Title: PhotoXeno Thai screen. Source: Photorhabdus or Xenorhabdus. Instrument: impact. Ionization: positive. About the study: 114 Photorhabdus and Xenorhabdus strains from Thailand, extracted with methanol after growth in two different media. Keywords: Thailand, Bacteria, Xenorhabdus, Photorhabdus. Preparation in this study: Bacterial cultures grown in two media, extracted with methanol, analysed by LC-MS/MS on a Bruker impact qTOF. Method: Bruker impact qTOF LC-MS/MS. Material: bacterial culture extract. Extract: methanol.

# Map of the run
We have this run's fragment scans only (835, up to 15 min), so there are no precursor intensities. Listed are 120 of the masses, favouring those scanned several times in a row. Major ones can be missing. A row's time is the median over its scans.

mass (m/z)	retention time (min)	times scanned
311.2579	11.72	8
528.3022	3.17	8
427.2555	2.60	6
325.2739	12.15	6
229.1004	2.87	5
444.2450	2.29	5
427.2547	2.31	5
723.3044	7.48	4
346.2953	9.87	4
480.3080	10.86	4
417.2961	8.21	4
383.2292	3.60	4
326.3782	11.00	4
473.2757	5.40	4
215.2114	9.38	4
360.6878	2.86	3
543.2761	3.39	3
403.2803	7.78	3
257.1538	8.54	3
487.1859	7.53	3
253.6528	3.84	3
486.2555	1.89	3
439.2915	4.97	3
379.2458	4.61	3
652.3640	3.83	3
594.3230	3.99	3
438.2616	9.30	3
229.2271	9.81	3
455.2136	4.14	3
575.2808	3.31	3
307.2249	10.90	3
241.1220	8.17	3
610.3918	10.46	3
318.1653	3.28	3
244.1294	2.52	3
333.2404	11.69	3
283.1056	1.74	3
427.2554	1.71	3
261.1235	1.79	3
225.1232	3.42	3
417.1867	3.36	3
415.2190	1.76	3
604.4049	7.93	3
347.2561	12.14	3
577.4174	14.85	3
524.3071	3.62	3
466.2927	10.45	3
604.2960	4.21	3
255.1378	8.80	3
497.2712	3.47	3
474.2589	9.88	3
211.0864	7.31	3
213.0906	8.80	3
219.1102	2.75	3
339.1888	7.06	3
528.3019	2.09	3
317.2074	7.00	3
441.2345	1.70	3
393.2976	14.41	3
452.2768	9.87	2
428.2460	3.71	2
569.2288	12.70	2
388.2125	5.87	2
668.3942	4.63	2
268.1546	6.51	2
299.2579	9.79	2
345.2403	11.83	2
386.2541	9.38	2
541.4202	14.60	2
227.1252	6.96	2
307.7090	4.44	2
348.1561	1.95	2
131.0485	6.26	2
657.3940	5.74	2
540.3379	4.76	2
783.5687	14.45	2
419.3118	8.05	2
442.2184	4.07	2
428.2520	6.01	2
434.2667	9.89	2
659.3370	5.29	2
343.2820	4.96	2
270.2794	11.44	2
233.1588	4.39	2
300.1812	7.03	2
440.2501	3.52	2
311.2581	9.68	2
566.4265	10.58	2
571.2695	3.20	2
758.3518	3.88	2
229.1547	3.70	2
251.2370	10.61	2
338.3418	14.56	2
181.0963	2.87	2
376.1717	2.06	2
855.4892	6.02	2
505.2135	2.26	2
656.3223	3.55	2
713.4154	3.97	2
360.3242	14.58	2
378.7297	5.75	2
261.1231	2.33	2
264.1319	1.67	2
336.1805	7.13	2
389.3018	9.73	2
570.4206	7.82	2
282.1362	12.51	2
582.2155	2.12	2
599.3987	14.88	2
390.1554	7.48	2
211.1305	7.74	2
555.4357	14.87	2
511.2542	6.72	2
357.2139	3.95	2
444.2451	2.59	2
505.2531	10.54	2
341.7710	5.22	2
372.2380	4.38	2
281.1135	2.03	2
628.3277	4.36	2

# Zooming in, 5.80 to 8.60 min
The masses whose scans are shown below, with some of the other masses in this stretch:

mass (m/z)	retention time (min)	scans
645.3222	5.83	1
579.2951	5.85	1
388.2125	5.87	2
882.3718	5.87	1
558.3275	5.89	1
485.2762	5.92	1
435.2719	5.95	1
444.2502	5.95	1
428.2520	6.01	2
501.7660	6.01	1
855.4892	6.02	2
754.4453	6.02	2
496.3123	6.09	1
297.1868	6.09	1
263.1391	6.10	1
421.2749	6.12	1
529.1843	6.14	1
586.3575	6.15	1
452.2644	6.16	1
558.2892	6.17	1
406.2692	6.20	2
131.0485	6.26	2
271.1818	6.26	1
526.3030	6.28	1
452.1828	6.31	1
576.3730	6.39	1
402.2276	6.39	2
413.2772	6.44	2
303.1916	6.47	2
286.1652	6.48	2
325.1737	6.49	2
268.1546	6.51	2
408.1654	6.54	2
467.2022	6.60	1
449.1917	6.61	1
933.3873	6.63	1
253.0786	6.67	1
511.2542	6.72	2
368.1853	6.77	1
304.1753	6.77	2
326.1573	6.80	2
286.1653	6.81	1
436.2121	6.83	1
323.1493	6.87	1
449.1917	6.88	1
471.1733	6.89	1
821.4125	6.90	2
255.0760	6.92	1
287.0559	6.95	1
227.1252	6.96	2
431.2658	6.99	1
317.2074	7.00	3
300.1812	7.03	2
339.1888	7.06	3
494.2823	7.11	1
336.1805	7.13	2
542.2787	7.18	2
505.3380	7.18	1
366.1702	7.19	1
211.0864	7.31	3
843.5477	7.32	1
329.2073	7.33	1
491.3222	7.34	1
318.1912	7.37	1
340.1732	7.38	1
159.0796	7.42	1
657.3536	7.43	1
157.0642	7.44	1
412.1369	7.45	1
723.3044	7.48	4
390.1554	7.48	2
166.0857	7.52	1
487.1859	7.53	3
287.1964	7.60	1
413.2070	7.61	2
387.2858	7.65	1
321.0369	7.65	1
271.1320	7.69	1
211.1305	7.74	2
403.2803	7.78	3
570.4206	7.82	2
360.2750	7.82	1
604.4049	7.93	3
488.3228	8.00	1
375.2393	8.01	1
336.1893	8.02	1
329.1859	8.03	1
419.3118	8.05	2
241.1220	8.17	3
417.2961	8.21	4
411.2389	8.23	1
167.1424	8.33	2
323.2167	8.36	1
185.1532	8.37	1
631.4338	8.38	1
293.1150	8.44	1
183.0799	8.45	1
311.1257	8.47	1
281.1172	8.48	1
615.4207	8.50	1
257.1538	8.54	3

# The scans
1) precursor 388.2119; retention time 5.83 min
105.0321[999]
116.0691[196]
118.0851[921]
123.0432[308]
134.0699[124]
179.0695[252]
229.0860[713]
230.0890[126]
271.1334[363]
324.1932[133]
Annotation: Formula candidates: C22H30NO5+ 0.50; C19H34NO5S+ 0.49. Assuming C22H30NO5+: assigned product ions: 324.1932 C21H26NO2+, 271.1334 C17H19O3+, 229.0860 C14H13O3+, 179.0695 C10H11O3+, 123.0432 C7H7O2+, 118.0851 C5H12NO2+, 116.0691 C5H10NO2+, 105.0321 C7H5O+.

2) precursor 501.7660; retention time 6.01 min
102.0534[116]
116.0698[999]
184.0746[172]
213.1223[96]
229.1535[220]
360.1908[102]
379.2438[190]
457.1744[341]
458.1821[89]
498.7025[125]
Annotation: Fragments with one fitting formula: 116.0698 C5H10NO2+, 102.0534 C4H8NO2+.

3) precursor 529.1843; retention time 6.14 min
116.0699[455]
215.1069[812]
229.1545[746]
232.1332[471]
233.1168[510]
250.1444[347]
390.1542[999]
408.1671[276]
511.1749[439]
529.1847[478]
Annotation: Formula candidates: C19H33N2O15+ 0.26. Neutral losses: H2O to 511.1749. Fragments with one fitting formula: 116.0699 C5H10NO2+.

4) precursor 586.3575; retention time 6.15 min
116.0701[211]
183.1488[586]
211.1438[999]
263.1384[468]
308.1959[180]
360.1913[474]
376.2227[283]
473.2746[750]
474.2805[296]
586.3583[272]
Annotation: Ion C31H48N5O6+, likely [M+H]+ of C31H47N5O6; structure open. Likely class: Polypeptides.
Fragment ions:
- 116.0701: C5H10NO2+
- 183.1488: C10H19N2O+
- 211.1438: C11H19N2O2+
- 360.1913: C19H26N3O4+
- 586.3583: C31H48N5O6+ precursor

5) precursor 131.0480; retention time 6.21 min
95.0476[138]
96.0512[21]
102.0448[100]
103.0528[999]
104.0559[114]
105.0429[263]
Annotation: The ion is C9H7O+.
Fragment ions:
- 103.0528: C8H7+ loss of CO

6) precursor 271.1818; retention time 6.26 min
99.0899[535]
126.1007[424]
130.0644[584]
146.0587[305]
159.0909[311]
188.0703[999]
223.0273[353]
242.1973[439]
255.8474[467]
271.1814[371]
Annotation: Fragments with one fitting formula: 99.0899 C5H11N2+.

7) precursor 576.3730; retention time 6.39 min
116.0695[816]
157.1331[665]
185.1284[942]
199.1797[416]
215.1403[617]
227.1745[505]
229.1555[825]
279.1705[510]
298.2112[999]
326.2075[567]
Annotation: Fragments with one fitting formula: 116.0695 C5H10NO2+.

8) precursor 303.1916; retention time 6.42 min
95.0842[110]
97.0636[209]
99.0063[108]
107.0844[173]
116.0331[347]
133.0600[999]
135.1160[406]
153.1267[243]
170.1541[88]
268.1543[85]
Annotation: Ion C14H27N2O5+, likely [M+H]+ of C14H26N2O5; structure open. Likely class: Carboxylic acids and derivatives.
Fragment ions:
- 95.0842: C7H11+
- 97.0636: C6H9O+
- 99.0063: C4H3O3+
- 107.0844: C8H11+
- 116.0331: C4H6NO3+
- 133.0600: C4H9N2O3+
- 135.1160: C10H15+
- 153.1267: C10H17O+
- 170.1541: C10H20NO+
- 268.1543: C14H22NO4+ loss of H2O + NH3

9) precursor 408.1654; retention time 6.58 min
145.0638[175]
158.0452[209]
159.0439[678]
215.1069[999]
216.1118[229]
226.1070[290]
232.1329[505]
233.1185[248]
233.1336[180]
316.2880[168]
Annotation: Ion C20H26NO8+, likely [M+H]+ of C20H25NO8; structure open.
Fragment ions:
- 145.0638: C10H9O+
- 158.0452: C6H8NO4+
- 159.0439: C10H7O2+
- 215.1069: C14H15O2+
- 226.1070: C11H16NO4+
- 232.1329: C14H18NO2+
Candidates for C20H25NO8 [M+H]+, with the chance of each:
- CC(C)CC(NC(=O)C(O)C1OC(=O)CC1O)C1Cc2cccc(O)c2C(=O)O1 (in silico), p=17%
- not listed, p=83%

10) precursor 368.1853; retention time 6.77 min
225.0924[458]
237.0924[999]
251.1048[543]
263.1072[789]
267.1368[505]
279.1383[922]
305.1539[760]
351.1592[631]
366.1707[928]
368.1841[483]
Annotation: Formula candidates: C22H26NO4+ 0.65. Assuming C22H26NO4+: peaks explained: 351.1592 C22H23O4+, 305.1539 C21H21O2+, 279.1383 C19H19O2+, 267.1368 C18H19O2+, 263.1072 C18H15O2+, 251.1048 C17H15O2+, 237.0924 C16H13O2+. Neutral losses: NH3 to 351.1592.

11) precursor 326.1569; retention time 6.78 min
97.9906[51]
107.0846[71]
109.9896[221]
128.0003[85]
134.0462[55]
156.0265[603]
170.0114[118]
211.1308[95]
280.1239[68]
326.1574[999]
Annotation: Ion C14H25NNaO6+, likely [M+Na]+ of C14H25NO6; structure open. Likely class: Carboxylic acids and derivatives. This ion alone may not settle the call.
Fragment ions:
- 107.0846: C8H11+
- 326.1574: C14H25NNaO6+ precursor

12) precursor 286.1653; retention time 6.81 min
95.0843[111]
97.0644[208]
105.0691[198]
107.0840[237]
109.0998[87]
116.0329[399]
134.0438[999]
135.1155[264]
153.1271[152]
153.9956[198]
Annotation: Comes out with scan 11, and together they fit one molecule, C14H25NO6, as [M+Na]+ there and [M+H-H2O]+ here. That would make the ion C14H24NO5+.
Fragment ions:
- 95.0843: C7H11+
- 97.0644: C6H9O+
- 105.0691: C8H9+
- 107.0840: C8H11+
- 109.0998: C8H13+
- 116.0329: C4H6NO3+
- 134.0438: C4H8NO4+
- 135.1155: C10H15+
- 153.1271: C10H17O+

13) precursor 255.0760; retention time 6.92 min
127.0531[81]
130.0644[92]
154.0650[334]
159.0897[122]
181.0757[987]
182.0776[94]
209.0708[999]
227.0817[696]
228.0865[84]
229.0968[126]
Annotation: Ion C14H11N2O3+, likely [M+H]+ of C14H10N2O3; structure open.
Fragment ions:
- 127.0531: C10H7+
- 130.0644: C9H8N+
- 154.0650: C11H8N+
- 181.0757: C12H9N2+ loss of C2H2O3
- 209.0708: C13H9N2O+ loss of CH2O2
- 227.0817: C13H11N2O2+ loss of CO
Candidates for C14H10N2O3 [M+H]+, with the chance of each:
- 9H-Pyrido(3,4-b)indole-3-carboxylic acid, 1-acetyl-, CC(=O)c1nc(C(=O)O)cc2c1[nH]c1ccccc12, p=15%
- O=C(O)c1cc2c([nH]c3ccccc32)c(C=CO)n1 (in silico), p=10%
- not listed, p=75%

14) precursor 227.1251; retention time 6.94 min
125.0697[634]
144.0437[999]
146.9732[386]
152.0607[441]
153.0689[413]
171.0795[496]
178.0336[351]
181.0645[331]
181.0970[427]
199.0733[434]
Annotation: Not annotated.

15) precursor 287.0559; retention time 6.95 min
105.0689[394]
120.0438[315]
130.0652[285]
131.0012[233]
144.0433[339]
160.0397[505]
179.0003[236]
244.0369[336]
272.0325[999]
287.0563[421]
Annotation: Tentative composition C15H12ClN2O2+.
Fragment ions:
- 105.0689: C8H9+
- 120.0438: C7H6NO+
- 130.0652: C9H8N+
- 131.0012: C4H4ClN2O+
- 144.0433: C9H6NO+
- 160.0397: C9H6NO2+
- 179.0003: C8H4ClN2O+
- 287.0563: C15H12ClN2O2+ precursor

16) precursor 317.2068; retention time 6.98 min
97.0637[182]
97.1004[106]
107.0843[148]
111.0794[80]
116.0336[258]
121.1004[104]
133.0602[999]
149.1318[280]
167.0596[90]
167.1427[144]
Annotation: Formula only (level 4): ion C15H29N2O5+; adduct uncertain.
Fragment ions:
- 97.0637: C6H9O+
- 97.1004: C7H13+
- 107.0843: C8H11+
- 111.0794: C7H11O+
- 116.0336: C4H6NO3+
- 121.1004: C9H13+
- 133.0602: C4H9N2O3+
- 149.1318: C11H17+
- 167.1427: C11H19O+

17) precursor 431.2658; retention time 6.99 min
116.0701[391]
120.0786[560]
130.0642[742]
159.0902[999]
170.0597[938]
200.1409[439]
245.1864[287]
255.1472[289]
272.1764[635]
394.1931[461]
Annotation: Tentative composition C23H35N4O4+. This ion alone may not settle the call.
Fragment ions:
- 116.0701: C5H10NO2+
- 130.0642: C9H8N+
- 159.0902: C10H11N2+
- 170.0597: C11H8NO+
- 200.1409: C14H18N+
- 255.1472: C16H19N2O+
- 272.1764: C16H22N3O+

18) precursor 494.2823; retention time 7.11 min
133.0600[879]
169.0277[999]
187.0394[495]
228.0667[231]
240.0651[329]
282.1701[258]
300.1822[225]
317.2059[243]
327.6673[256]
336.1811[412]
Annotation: Unassigned.

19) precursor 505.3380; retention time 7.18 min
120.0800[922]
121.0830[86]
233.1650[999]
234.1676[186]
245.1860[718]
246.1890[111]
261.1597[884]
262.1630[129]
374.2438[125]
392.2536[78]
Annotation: Ion C27H45N4O5+, likely [M+H]+ of C27H44N4O5; structure open. Likely class: Polypeptides.
Fragment ions:
- 233.1650: C14H21N2O+

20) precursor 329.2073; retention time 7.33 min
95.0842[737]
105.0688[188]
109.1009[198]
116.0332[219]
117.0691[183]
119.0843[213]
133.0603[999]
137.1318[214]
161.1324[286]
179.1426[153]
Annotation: Formula candidates: C16H29N2O5+ 0.28. Fragments with one fitting formula: 116.0332 C4H6NO3+.

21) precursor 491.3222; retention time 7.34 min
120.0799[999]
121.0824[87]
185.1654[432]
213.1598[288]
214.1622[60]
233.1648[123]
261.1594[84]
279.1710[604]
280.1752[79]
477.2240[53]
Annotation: Formula candidates: C31H43N2O3+ 0.17.

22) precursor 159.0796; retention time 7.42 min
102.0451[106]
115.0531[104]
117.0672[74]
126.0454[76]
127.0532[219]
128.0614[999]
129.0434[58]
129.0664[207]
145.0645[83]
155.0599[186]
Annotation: Ion C11H11O+, likely [M+H]+ of C11H10O; structure open.
Fragment ions:
- 115.0531: C9H7+ loss of C2H4O
- 127.0532: C10H7+ loss of CH4O
- 145.0645: C10H9O+ loss of CH2
Candidates for C11H10O [M+H]+, with the chance of each:
- 2-methoxynaphthalene, COc1ccc2ccccc2c1, p=34%
- not listed, p=66%

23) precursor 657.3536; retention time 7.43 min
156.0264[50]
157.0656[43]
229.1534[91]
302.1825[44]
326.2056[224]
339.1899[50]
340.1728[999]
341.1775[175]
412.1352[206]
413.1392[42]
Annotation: Ion C30H54N2NaO12+, likely [2M+Na]+ of C15H27NO6; structure open. This ion alone may not settle the call.
Fragment ions:
- 157.0656: C11H9O+
- 412.1352: C13H27NNaO12+

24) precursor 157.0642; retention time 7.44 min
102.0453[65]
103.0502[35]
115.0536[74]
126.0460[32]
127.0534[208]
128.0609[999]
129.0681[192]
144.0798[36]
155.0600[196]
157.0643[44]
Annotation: The ion is C11H9O+.
Fragment ions:
- 115.0536: C9H7+ loss of C2H2O
- 127.0534: C10H7+ loss of CH2O
- 129.0681: C10H9+ loss of CO

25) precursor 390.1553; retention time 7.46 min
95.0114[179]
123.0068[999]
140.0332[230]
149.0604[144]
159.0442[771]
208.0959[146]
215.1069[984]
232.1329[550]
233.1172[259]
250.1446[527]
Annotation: Ion C20H24NO7+, likely [M+H]+ of C20H23NO7; structure open.
Fragment ions:
- 95.0114: C5H3O2+
- 140.0332: C6H6NO3+
- 149.0604: C9H9O2+
- 159.0442: C10H7O2+
- 208.0959: C11H14NO3+
- 215.1069: C14H15O2+
- 232.1329: C14H18NO2+
- 233.1172: C14H17O3+
- 250.1446: C14H20NO3+
Candidates for C20H23NO7 [M+H]+, with the chance of each:
- AI-77-F, CC(C)CC(NC(=O)C(O)C1C=CC(=O)O1)C1Cc2cccc(O)c2C(=O)O1, p=24%
- CC(C)CC(NC(=O)C=C1C=CC(=O)O1)C(O)Cc1cccc(O)c1C(=O)O (in silico), p=3%
- not listed, p=73%

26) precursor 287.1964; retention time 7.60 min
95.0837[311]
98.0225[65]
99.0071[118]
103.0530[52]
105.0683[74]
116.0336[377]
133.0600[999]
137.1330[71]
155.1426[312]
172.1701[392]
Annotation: C14H26N2O4, [M+H]+: Asn-C10:0 or an isomer (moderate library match). CCCCCCCCCC(=O)NC(CC(N)=O)C(=O)O.
Fragment ions:
- 95.0837: C7H11+
- 98.0225: C4H4NO2+
- 99.0071: C4H3O3+
- 105.0683: C8H9+
- 116.0336: C4H6NO3+
- 133.0600: C4H9N2O3+
- 137.1330: C10H17+
- 155.1426: C10H19O+
- 172.1701: C10H22NO+

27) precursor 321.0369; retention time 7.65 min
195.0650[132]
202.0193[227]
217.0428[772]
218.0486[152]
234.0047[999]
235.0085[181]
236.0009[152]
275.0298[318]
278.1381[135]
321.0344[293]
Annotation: Tentative composition C14H13N2O3S2+. This scan alone may not settle the call.
Fragment ions:
- 234.0047: C11H8NOS2+ loss of C3H5NO2
- 275.0298: C13H11N2OS2+ loss of CH2O2
- 321.0344: C14H13N2O3S2+ precursor

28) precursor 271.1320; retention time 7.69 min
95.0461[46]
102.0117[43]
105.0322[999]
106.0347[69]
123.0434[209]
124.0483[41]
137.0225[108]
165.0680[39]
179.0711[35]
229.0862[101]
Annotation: Tentative composition C17H19O3+.
Fragment ions:
- 105.0322: C7H5O+
- 123.0434: C7H7O2+
- 137.0225: C7H5O3+
- 229.0862: C14H13O3+ loss of C3H6

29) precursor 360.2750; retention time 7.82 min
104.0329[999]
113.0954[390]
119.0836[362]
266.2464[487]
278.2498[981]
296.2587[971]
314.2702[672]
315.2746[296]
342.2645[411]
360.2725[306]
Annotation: Ion C19H38NO5+, likely [M+H]+ of C19H37NO5; structure open.
Fragment ions:
- 104.0329: C3H6NO3+
- 113.0954: C7H13O+
- 119.0836: C9H11+
- 266.2464: C17H32NO+ loss of C2H6O4
- 296.2587: C18H34NO2+ loss of CH2O2 + H2O
- 314.2702: C18H36NO3+ loss of CH2O2
- 342.2645: C19H36NO4+ loss of H2O
- 360.2725: C19H38NO5+ precursor
Candidates for C19H37NO5 [M+H]+, with the chance of each:
- 2-amino-3-hydroxy-2-(hydroxymethyl)-12-oxooctadecanoic acid, CCCCCCC(=O)CCCCCCCCC(O)C(N)(CO)C(=O)O, p=43%
- CCCCCCCCCCCC=CCC(O)C(O)C(N)(CO)C(=O)O (in silico), p=3%
- not listed, p=54%

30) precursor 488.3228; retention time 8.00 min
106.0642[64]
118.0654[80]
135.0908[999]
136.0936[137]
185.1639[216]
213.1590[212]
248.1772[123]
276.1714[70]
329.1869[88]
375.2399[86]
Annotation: Formula candidates: C31H42N3O2+ 0.14.

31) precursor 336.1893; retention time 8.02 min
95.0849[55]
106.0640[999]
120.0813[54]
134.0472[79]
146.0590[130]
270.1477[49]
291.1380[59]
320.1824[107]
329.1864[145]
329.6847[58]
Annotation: Formula candidates: C17H26N3O4+ 0.15.

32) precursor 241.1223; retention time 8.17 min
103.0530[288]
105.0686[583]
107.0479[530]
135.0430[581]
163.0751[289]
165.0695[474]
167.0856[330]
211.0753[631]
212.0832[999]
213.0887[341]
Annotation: Tentative composition C16H17O2+. May be an in-source fragment.
Fragment ions:
- 103.0530: C8H7+
- 105.0686: C8H9+
- 107.0479: C7H7O+
- 135.0430: C8H7O2+
- 163.0751: C10H11O2+ loss of C6H6
- 165.0695: C13H9+ loss of C3H8O2
- 167.0856: C13H11+ loss of C3H6O2
- 211.0753: C14H11O2+ loss of C2H6

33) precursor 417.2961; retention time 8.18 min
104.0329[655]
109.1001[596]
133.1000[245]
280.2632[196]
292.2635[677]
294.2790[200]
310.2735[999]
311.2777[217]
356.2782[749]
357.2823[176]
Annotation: Ion C21H41N2O6+, likely [M+H]+ of C21H40N2O6; structure open.
Fragment ions:
- 104.0329: C3H6NO3+
- 109.1001: C8H13+
- 133.1000: C10H13+
- 280.2632: C18H34NO+
- 292.2635: C19H34NO+
- 294.2790: C19H36NO+
- 310.2735: C19H36NO2+
- 356.2782: C20H38NO4+ loss of CH3NO2

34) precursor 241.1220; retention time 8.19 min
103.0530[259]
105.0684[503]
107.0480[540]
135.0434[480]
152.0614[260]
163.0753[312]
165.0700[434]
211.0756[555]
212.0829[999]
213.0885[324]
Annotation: Tentative composition C16H17O2+. May be an in-source fragment.
Fragment ions:
- 103.0530: C8H7+
- 105.0684: C8H9+
- 107.0480: C7H7O+
- 135.0434: C8H7O2+
- 163.0753: C10H11O2+ loss of C6H6
- 165.0700: C13H9+ loss of C3H8O2
- 211.0756: C14H11O2+ loss of C2H6

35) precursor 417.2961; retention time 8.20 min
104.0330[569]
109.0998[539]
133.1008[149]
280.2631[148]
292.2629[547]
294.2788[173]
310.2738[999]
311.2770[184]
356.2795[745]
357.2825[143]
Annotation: Ion C21H41N2O6+, likely [M+H]+ of C21H40N2O6; structure open.
Fragment ions:
- 104.0330: C3H6NO3+
- 109.0998: C8H13+
- 133.1008: C10H13+
- 280.2631: C18H34NO+
- 292.2629: C19H34NO+
- 294.2788: C19H36NO+
- 310.2738: C19H36NO2+
- 356.2795: C20H38NO4+ loss of CH3NO2

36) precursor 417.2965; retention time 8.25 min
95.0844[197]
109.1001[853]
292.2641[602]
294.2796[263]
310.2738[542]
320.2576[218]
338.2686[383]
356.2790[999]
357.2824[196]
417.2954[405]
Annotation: Ion C21H41N2O6+, likely [M+H]+ of C21H40N2O6; structure open.
Fragment ions:
- 95.0844: C7H11+
- 109.1001: C8H13+
- 292.2641: C19H34NO+
- 294.2796: C19H36NO+
- 310.2738: C19H36NO2+
- 320.2576: C20H34NO2+
- 338.2686: C20H36NO3+ loss of CH5NO3
- 356.2790: C20H38NO4+ loss of CH3NO2
- 417.2954: C21H41N2O6+ precursor

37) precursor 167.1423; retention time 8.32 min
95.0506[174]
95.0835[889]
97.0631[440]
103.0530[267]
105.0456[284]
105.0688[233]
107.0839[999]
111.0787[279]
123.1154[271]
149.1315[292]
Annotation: The ion is C11H19O+.
Fragment ions:
- 95.0835: C7H11+ loss of C4H8O
- 97.0631: C6H9O+ loss of C5H10
- 105.0688: C8H9+
- 107.0839: C8H11+ loss of C3H8O
- 111.0787: C7H11O+ loss of C4H8
- 123.1154: C9H15+ loss of C2H4O
- 149.1315: C11H17+ loss of H2O
Candidates for C11H18O [M+H]+, with the chance of each:
- Nopol, CC1(C)C2CC=C(CCO)C1C2, p=10%
- 2,6,6-Trimethyl-1-cyclohexene-1-acetaldehyde, CC1=C(CC=O)C(C)(C)CCC1, p=7%
- 2,6-dimethyl-8-methylidene-3-oxabicyclo[3.3.1]nonane, C=C1CC(C)C2COC(C)C1C2, p=6%
- 2,3-dimethyl-2-prop-2-enylcyclohexan-1-one, C=CCC1(C)C(=O)CCCC1C, p=3%
- not listed, p=74%

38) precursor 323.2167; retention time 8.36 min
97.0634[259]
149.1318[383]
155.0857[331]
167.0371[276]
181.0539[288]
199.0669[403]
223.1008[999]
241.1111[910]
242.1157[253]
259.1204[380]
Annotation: Unassigned.

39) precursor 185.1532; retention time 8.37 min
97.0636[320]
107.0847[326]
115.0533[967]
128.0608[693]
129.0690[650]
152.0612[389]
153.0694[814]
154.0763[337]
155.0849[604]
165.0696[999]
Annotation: Tentative composition C11H21O2+. Much of the strong signal is not assigned to this ion.

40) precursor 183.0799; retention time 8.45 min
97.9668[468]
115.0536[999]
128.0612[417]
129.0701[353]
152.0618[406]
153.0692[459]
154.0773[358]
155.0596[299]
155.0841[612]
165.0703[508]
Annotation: The ion is C13H11O+.
Fragment ions:
- 115.0536: C9H7+ loss of C4H4O
- 129.0701: C10H9+ loss of C3H2O
- 153.0692: C12H9+ loss of CH2O
- 155.0841: C12H11+ loss of CO
- 165.0703: C13H9+ loss of H2O

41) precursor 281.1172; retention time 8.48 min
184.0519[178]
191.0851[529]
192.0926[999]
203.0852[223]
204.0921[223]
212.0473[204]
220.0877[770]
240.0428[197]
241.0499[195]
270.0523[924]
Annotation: Tentative composition C18H17O3+.
Fragment ions:
- 191.0851: C15H11+ loss of C3H6O3
- 203.0852: C16H11+ loss of C2H6O3

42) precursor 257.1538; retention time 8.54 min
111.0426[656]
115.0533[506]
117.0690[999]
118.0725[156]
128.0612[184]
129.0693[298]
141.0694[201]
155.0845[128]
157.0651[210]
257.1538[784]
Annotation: Formula candidates: C17H21O2+ 0.39.

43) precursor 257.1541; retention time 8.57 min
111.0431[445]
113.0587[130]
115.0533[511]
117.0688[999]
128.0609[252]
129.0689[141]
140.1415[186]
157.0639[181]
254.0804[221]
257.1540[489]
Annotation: No annotation.

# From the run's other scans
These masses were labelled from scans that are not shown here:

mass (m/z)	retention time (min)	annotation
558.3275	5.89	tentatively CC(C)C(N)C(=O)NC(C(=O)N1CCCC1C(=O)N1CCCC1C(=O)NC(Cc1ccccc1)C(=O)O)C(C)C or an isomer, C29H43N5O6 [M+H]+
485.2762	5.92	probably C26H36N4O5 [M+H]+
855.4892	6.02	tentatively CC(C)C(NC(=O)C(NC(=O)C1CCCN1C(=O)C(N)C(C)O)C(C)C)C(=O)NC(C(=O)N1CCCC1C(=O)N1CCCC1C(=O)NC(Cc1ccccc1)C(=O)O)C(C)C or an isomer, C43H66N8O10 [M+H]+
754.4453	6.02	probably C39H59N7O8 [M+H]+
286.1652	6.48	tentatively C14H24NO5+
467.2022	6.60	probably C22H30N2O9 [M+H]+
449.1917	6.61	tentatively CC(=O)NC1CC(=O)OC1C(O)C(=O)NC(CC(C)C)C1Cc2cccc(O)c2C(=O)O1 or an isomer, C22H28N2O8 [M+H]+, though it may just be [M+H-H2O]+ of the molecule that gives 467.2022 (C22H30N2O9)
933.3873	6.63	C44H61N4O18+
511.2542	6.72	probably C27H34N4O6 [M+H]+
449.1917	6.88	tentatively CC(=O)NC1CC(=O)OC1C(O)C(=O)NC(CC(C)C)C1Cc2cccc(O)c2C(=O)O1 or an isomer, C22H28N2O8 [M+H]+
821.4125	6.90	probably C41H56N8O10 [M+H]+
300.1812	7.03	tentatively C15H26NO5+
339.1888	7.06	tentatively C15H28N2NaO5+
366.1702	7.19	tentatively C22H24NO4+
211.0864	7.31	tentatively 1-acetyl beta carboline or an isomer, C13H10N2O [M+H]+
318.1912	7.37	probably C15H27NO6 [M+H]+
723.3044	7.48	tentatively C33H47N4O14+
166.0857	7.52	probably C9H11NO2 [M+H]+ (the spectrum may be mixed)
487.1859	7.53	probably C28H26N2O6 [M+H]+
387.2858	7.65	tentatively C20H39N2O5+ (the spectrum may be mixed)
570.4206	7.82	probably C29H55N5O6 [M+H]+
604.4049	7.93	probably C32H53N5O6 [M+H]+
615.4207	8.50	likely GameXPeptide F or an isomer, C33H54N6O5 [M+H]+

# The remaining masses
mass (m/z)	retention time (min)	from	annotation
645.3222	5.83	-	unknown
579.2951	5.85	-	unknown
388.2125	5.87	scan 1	unknown
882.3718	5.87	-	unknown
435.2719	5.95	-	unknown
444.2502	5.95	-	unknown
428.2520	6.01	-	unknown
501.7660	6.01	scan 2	unknown
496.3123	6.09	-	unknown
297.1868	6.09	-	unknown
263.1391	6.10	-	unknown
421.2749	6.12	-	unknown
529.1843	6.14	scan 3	unknown
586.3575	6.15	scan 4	probably C31H47N5O6 [M+H]+
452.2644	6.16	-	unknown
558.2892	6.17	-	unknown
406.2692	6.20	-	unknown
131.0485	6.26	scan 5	C9H7O+
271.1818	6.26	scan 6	unknown
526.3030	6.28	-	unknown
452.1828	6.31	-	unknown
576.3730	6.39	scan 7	unknown
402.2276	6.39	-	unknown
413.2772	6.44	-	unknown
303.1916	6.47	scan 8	probably C14H26N2O5 [M+H]+
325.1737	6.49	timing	probably [M+Na]+ of the molecule that gives 303.1916 (C14H26N2O5)
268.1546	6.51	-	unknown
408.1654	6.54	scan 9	probably C20H25NO8 [M+H]+
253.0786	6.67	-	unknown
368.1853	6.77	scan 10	unknown
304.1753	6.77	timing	probably [M+H]+ of the molecule that gives 326.1573 (C14H25NO6)
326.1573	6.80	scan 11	probably C14H25NO6 [M+Na]+
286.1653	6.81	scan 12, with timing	probably [M+H-H2O]+ of the molecule that gives 326.1573 (C14H25NO6)
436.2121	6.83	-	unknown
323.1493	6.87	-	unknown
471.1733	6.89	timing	probably [M+Na]+ of the molecule that gives 449.1917 (C22H28N2O8)
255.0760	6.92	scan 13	probably C14H10N2O3 [M+H]+
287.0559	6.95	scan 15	tentatively C15H12ClN2O2+
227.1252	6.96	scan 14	unknown
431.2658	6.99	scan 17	tentatively C23H35N4O4+
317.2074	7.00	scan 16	C15H29N2O5+
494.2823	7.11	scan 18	unknown
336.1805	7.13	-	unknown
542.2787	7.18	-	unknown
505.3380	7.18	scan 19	probably C27H44N4O5 [M+H]+
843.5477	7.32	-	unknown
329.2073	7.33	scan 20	unknown
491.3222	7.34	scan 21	unknown
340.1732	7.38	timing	probably [M+Na]+ of the molecule that gives 318.1912 (C15H27NO6)
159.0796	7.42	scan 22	probably C11H10O [M+H]+
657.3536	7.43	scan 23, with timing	probably [2M+Na]+ of the molecule that gives 318.1912 (C15H27NO6)
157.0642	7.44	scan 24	C11H9O+
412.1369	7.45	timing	probably [M+Na]+ of the molecule that gives 390.1554 (C20H23NO7)
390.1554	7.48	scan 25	probably C20H23NO7 [M+H]+
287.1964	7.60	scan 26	tentatively Asn-C10:0 or an isomer, C14H26N2O4 [M+H]+
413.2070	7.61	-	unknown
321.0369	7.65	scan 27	tentatively C14H13N2O3S2+
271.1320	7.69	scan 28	tentatively C17H19O3+
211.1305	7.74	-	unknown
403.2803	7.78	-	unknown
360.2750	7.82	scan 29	probably C19H37NO5 [M+H]+
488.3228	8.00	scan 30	unknown
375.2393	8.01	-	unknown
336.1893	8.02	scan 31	unknown
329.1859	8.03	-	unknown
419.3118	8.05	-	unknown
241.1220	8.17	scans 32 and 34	tentatively C16H17O2+
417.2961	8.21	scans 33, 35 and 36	probably C21H40N2O6 [M+H]+
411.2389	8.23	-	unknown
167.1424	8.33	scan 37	C11H19O+
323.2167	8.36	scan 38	unknown
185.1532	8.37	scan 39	tentatively C11H21O2+ (the spectrum may be mixed)
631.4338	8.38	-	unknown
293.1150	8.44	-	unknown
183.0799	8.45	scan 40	C13H11O+
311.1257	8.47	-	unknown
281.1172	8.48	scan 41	tentatively C18H17O3+
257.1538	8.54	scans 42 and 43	unknown

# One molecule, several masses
- At 6.47 min, 2 masses probably come from one molecule, C14H26N2O5: 303.1916 [M+H]+ and 325.1737 [M+Na]+.
- At 6.80 min, 3 masses probably come from one molecule, C14H25NO6: 326.1573 [M+Na]+, 304.1753 [M+H]+ and 286.1653 [M+H-H2O]+.
- At 6.88 min, 2 masses probably come from one molecule, tentatively CC(=O)NC1CC(=O)OC1C(O)C(=O)NC(CC(C)C)C1Cc2cccc(O)c2C(=O)O1 or an isomer (C22H28N2O8): 449.1917 [M+H]+ and 471.1733 [M+Na]+.
- At 7.37 min, 3 masses probably come from one molecule, C15H27NO6: 318.1912 [M+H]+, 340.1732 [M+Na]+ and 657.3536 [2M+Na]+.
- At 7.48 min, 2 masses probably come from one molecule, C20H23NO7: 390.1554 [M+H]+ and 412.1369 [M+Na]+.